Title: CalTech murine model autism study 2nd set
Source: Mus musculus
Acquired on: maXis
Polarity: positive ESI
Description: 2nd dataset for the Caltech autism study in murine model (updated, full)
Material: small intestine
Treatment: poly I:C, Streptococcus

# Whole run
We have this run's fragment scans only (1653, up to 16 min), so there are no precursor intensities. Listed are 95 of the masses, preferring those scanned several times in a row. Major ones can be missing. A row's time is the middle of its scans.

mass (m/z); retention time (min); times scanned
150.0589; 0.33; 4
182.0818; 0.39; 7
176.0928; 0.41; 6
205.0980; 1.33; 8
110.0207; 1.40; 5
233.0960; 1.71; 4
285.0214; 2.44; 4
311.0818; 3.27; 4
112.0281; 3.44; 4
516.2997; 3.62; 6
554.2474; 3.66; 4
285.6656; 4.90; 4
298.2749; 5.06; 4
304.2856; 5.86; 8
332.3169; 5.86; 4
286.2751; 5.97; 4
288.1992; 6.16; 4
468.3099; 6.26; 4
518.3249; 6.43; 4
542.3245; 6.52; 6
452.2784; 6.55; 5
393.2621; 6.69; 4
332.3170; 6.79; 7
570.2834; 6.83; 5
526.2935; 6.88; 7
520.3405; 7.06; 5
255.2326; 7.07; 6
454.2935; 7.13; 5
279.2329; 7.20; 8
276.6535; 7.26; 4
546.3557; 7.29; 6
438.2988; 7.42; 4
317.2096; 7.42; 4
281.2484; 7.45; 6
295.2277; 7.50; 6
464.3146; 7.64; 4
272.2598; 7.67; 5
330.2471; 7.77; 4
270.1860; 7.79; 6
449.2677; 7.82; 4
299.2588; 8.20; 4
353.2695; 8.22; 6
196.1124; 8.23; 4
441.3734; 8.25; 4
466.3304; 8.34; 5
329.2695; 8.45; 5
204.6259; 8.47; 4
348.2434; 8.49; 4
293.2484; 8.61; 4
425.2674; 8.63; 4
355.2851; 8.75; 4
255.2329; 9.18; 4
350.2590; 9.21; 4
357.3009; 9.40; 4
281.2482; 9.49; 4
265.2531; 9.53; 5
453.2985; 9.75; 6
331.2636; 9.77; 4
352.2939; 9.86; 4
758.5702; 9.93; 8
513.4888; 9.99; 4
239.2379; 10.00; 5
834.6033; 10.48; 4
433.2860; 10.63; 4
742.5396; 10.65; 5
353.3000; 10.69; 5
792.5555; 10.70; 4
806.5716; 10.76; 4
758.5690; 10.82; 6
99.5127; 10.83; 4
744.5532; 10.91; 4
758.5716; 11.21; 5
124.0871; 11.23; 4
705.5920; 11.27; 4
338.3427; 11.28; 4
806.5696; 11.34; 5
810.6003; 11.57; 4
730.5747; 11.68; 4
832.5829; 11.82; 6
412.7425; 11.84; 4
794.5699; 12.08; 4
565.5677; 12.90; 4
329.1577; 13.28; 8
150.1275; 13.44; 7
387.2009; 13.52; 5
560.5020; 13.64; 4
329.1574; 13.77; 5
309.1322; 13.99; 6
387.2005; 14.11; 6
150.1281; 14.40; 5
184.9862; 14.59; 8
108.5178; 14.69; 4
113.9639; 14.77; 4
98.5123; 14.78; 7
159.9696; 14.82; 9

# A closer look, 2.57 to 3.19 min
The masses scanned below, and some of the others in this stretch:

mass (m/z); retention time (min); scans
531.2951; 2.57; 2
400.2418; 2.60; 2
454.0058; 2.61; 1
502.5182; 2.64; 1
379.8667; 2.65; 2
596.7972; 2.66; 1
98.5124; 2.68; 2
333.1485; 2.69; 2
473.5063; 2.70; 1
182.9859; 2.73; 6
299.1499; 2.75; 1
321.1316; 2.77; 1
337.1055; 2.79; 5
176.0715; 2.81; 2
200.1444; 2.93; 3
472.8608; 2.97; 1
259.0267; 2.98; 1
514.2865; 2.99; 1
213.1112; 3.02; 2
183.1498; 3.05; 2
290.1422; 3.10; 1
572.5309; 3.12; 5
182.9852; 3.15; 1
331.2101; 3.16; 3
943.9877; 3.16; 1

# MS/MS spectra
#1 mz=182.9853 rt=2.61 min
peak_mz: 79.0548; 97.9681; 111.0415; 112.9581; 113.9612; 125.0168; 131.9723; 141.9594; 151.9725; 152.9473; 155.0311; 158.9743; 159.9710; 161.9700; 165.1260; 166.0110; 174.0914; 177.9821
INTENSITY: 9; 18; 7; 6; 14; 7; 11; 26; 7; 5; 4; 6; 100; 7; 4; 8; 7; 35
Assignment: Likely inorganic or metal-containing ion. (p = 0.80)

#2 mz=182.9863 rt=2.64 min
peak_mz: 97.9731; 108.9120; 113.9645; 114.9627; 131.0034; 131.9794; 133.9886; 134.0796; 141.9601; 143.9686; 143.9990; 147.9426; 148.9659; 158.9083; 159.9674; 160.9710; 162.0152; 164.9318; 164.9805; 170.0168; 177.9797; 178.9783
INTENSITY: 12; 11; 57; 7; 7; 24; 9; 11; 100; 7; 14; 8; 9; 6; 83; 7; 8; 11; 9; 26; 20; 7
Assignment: Likely inorganic or metal-containing ion. (p = 0.80)

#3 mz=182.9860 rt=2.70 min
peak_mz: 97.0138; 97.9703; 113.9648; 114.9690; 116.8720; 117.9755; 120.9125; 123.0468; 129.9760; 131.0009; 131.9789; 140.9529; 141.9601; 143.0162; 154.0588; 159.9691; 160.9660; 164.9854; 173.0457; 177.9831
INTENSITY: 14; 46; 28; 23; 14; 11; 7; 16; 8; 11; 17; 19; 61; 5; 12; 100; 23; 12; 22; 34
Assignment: Likely inorganic or metal-containing ion. (p = 0.80)

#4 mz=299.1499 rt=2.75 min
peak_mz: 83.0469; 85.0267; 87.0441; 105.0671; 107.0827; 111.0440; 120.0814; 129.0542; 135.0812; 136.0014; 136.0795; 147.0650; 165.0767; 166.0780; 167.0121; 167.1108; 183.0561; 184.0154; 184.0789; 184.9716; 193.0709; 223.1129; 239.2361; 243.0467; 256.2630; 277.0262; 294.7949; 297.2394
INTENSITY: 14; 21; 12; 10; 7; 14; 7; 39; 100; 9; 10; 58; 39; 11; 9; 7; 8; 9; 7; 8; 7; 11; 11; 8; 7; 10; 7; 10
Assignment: Tentative composition C15H23O6+. (p = 0.77).
Fragment ions: 87.0441 = C4H7O2+; 111.0440 = C6H7O2+ loss of C9H16O4; 129.0542 = C6H9O3+ loss of C9H14O3; 135.0812 = C9H11O+ loss of C6H12O5; 147.0650 = C6H11O4+ loss of C9H12O2; 165.0767 = C6H13O5+ loss of C9H10O; 193.0709 = C7H13O6+ loss of C8H10

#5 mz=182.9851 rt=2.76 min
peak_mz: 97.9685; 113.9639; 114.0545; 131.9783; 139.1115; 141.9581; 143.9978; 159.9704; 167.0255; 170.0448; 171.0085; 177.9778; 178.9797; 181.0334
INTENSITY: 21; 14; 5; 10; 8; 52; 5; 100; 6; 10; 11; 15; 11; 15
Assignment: Likely inorganic or metal-containing ion. (p = 0.80)

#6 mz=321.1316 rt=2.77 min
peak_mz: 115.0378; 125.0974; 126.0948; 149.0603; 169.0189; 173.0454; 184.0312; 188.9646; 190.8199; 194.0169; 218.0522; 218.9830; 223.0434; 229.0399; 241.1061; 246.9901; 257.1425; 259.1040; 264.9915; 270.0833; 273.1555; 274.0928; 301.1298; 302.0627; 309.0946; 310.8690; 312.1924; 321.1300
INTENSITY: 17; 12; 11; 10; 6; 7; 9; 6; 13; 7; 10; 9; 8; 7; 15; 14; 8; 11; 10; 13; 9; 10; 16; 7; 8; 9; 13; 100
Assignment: Tentative composition C15H22NaO6+. This ion alone may not settle the call.

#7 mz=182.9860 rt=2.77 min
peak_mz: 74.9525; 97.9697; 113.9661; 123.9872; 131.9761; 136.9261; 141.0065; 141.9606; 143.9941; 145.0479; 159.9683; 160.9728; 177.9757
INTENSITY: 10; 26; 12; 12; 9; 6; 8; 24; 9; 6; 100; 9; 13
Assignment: Likely inorganic or metal-containing ion. (p = 0.80)

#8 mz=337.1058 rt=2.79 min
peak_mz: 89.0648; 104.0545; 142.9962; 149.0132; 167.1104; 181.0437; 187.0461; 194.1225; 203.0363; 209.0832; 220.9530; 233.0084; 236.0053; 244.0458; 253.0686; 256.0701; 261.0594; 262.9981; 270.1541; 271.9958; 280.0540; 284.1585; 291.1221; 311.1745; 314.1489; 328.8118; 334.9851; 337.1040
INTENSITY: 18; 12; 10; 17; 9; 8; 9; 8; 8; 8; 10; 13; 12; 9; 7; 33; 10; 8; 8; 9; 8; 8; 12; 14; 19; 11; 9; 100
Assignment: Tentative composition C15H22KO6+. This ion alone may not settle the call.

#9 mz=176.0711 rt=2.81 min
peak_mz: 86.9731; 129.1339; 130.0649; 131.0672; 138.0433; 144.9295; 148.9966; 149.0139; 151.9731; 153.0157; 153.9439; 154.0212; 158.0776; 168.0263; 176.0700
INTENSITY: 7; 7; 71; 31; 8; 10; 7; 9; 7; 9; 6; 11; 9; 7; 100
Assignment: Likely formula C10H9NO2 ([M+H]+, ion C10H10NO2+).

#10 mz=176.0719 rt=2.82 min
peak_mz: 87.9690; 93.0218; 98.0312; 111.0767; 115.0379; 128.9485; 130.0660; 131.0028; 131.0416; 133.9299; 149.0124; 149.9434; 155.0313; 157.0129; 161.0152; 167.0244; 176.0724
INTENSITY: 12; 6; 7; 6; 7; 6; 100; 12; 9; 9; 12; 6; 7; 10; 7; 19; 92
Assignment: Likely formula C10H9NO2 ([M+H]+, ion C10H10NO2+). This scan alone may not settle the call. (p = 0.82).
Structure candidates for C10H9NO2 [M+H]+, most likely first: Indole-3-acetic acid, O=C(O)Cc1c[nH]c2ccccc12 (0.18); not listed (0.82)
Fragment ions: 130.0660 = C9H8N+ loss of CH2O2; 176.0724 = C10H10NO2+ precursor

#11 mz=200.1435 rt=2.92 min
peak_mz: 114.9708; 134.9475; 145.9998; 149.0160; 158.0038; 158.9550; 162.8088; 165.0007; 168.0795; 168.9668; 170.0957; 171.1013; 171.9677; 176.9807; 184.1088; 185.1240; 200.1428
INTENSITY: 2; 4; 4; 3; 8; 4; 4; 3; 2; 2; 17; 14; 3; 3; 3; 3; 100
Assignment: The ion is C14H18N+. This scan alone may not settle the call.

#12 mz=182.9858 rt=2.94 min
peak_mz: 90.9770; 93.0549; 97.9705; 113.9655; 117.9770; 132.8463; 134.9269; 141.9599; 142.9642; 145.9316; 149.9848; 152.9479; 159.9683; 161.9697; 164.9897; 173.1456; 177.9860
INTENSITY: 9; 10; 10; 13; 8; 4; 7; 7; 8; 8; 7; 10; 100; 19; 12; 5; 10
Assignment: Likely inorganic or metal-containing ion. (p = 0.65)

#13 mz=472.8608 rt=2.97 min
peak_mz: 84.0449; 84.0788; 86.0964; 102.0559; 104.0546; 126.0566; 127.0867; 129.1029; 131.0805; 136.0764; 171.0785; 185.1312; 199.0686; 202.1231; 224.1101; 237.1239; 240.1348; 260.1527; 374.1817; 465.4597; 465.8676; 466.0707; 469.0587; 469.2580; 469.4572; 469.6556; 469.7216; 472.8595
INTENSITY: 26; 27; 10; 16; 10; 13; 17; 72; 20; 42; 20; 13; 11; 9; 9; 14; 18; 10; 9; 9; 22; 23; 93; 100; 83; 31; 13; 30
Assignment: By mass alone: 136.0764 C8H10NO+, 129.1029 C6H13N2O+, 102.0559 C4H8NO2+, 86.0964 C5H12N+, 84.0449 C4H6NO+. Often a marker: 136.0764 (tyrosine immonium), 84.0449 (glutamate or glutamine fragment); isomers are possible.

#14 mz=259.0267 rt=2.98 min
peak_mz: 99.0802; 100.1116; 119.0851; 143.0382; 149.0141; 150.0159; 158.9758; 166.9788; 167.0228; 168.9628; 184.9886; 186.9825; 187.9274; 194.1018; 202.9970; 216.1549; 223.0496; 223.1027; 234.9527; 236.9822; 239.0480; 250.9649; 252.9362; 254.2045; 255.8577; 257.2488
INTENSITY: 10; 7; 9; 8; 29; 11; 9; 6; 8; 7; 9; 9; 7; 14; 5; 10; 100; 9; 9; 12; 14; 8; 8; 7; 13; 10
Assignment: Neutral losses: HCl to 223.0496. By mass alone: 119.0851 C9H11+.

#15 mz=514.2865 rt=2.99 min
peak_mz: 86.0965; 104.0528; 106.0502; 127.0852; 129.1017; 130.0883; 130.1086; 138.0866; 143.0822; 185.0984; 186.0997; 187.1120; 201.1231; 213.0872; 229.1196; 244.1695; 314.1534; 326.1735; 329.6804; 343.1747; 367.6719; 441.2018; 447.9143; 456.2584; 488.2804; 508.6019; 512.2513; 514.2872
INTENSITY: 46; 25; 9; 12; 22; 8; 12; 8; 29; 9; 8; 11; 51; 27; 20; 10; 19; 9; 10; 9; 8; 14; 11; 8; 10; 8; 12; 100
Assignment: By mass alone: 143.0822 C6H11N2O2+, 106.0502 C3H8NO3+, 86.0965 C5H12N+. Often a marker: 86.0965 (leucine or isoleucine immonium); isomers are possible.

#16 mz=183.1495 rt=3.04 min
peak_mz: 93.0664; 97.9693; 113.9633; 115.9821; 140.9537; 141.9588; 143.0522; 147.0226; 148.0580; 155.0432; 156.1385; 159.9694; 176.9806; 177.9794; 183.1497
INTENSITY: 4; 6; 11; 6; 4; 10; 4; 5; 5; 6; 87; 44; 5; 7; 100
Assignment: Likely formula C10H18N2O ([M+H]+, ion C10H19N2O+). (p = 0.88).
Fragment ions: 156.1385 = C9H18NO+ loss of HCN; 183.1497 = C10H19N2O+ precursor

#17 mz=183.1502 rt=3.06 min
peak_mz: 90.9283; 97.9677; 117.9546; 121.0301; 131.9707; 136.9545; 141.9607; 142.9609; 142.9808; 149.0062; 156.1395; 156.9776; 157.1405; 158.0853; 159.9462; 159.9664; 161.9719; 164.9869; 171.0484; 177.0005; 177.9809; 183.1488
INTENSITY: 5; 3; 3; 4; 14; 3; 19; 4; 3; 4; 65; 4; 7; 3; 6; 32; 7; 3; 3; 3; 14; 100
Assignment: Likely formula C10H18N2O ([M+H]+, ion C10H19N2O+).

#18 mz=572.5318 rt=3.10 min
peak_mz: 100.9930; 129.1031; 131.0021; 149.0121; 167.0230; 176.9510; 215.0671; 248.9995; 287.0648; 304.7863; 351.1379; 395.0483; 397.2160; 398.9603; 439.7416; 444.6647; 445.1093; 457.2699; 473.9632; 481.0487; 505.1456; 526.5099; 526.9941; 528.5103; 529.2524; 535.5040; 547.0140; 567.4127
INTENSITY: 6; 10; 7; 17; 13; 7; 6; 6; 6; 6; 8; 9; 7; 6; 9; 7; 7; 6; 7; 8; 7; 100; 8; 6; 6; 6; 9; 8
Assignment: By mass alone: 129.1031 C6H13N2O+.

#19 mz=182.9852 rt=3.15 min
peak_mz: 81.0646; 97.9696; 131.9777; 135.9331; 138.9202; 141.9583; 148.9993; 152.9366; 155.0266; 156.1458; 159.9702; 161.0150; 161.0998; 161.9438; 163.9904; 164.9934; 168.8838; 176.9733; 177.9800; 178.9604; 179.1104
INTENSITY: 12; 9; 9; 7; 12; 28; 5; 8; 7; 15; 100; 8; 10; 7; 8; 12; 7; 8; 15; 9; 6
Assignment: Likely inorganic or metal-containing ion. (p = 0.65)

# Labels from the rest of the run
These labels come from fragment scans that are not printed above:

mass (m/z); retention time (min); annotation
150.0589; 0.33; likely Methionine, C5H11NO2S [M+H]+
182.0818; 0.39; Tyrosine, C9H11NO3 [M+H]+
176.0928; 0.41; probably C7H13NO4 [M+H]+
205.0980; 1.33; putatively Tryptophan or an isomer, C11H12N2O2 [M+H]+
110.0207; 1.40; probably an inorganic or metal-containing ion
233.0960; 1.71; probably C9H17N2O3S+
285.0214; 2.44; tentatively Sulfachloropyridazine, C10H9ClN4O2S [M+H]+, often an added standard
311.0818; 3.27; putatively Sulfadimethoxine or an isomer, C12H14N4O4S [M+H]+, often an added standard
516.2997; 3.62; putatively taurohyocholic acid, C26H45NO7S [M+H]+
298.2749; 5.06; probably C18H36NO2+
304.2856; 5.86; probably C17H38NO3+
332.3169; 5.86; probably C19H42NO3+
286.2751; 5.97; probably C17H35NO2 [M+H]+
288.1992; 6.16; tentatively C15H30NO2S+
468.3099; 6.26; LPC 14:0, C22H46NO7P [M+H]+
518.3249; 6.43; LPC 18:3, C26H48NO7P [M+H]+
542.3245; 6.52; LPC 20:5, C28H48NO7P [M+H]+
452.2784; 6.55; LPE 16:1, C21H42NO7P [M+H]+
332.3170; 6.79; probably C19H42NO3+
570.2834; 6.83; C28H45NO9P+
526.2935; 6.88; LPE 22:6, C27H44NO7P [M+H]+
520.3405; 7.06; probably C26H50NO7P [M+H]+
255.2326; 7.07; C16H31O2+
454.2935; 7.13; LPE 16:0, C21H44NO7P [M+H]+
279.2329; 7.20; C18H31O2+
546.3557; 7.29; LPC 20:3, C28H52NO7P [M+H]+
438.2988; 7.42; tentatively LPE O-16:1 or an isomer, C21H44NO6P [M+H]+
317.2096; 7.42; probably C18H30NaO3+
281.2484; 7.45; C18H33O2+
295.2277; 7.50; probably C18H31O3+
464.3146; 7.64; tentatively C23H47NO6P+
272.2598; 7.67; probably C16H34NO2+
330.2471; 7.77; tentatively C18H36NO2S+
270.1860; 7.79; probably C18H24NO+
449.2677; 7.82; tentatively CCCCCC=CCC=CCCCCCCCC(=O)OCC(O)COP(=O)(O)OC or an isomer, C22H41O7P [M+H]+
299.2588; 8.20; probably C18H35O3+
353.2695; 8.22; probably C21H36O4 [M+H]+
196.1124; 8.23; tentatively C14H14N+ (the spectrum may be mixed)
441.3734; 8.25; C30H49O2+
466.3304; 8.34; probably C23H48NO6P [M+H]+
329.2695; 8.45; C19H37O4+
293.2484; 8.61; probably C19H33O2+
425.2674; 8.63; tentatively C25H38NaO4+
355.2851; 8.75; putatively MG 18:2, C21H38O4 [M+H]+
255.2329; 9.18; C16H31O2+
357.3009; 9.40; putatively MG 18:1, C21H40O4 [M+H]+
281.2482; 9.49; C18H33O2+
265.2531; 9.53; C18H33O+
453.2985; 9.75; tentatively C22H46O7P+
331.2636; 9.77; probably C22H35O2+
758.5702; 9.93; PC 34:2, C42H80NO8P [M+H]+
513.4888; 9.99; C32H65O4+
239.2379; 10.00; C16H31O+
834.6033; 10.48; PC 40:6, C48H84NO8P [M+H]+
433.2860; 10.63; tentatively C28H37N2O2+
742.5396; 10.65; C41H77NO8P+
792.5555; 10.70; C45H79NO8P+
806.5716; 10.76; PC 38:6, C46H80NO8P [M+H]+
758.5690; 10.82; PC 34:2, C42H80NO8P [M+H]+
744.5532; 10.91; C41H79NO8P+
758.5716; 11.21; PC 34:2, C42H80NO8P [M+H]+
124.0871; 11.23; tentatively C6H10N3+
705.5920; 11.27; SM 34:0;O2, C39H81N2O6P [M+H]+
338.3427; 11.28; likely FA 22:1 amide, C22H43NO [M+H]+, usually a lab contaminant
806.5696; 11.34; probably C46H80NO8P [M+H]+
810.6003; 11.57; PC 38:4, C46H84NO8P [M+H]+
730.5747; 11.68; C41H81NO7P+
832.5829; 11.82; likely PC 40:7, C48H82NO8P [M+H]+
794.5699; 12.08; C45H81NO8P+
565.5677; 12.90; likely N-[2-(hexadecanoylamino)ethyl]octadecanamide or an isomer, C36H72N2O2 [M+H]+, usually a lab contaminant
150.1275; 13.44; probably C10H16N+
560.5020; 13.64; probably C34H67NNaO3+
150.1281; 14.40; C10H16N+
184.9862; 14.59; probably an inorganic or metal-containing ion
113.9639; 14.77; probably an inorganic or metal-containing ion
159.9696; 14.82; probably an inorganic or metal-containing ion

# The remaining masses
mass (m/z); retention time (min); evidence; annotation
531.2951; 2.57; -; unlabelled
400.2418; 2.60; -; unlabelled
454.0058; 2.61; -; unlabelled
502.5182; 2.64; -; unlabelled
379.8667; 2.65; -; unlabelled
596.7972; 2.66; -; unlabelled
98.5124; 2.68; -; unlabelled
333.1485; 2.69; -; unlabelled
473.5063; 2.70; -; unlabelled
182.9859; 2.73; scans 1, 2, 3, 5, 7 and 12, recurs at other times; probably an inorganic or metal-containing ion (perhaps background, or a peak's tail)
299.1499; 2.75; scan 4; tentatively C15H23O6+
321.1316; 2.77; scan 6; tentatively C15H22NaO6+
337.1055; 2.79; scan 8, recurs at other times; tentatively C15H22KO6+ (perhaps background, or a peak's tail)
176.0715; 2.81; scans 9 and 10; probably C10H9NO2 [M+H]+
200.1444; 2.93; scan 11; probably C14H18N+
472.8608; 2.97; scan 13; unlabelled
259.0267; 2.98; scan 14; unlabelled
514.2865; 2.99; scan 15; unlabelled
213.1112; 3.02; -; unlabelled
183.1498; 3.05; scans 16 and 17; probably C10H18N2O [M+H]+
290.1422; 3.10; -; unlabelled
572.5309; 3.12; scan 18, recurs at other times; unlabelled (perhaps background, or a peak's tail)
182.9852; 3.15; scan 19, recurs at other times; probably an inorganic or metal-containing ion (perhaps background, or a peak's tail)
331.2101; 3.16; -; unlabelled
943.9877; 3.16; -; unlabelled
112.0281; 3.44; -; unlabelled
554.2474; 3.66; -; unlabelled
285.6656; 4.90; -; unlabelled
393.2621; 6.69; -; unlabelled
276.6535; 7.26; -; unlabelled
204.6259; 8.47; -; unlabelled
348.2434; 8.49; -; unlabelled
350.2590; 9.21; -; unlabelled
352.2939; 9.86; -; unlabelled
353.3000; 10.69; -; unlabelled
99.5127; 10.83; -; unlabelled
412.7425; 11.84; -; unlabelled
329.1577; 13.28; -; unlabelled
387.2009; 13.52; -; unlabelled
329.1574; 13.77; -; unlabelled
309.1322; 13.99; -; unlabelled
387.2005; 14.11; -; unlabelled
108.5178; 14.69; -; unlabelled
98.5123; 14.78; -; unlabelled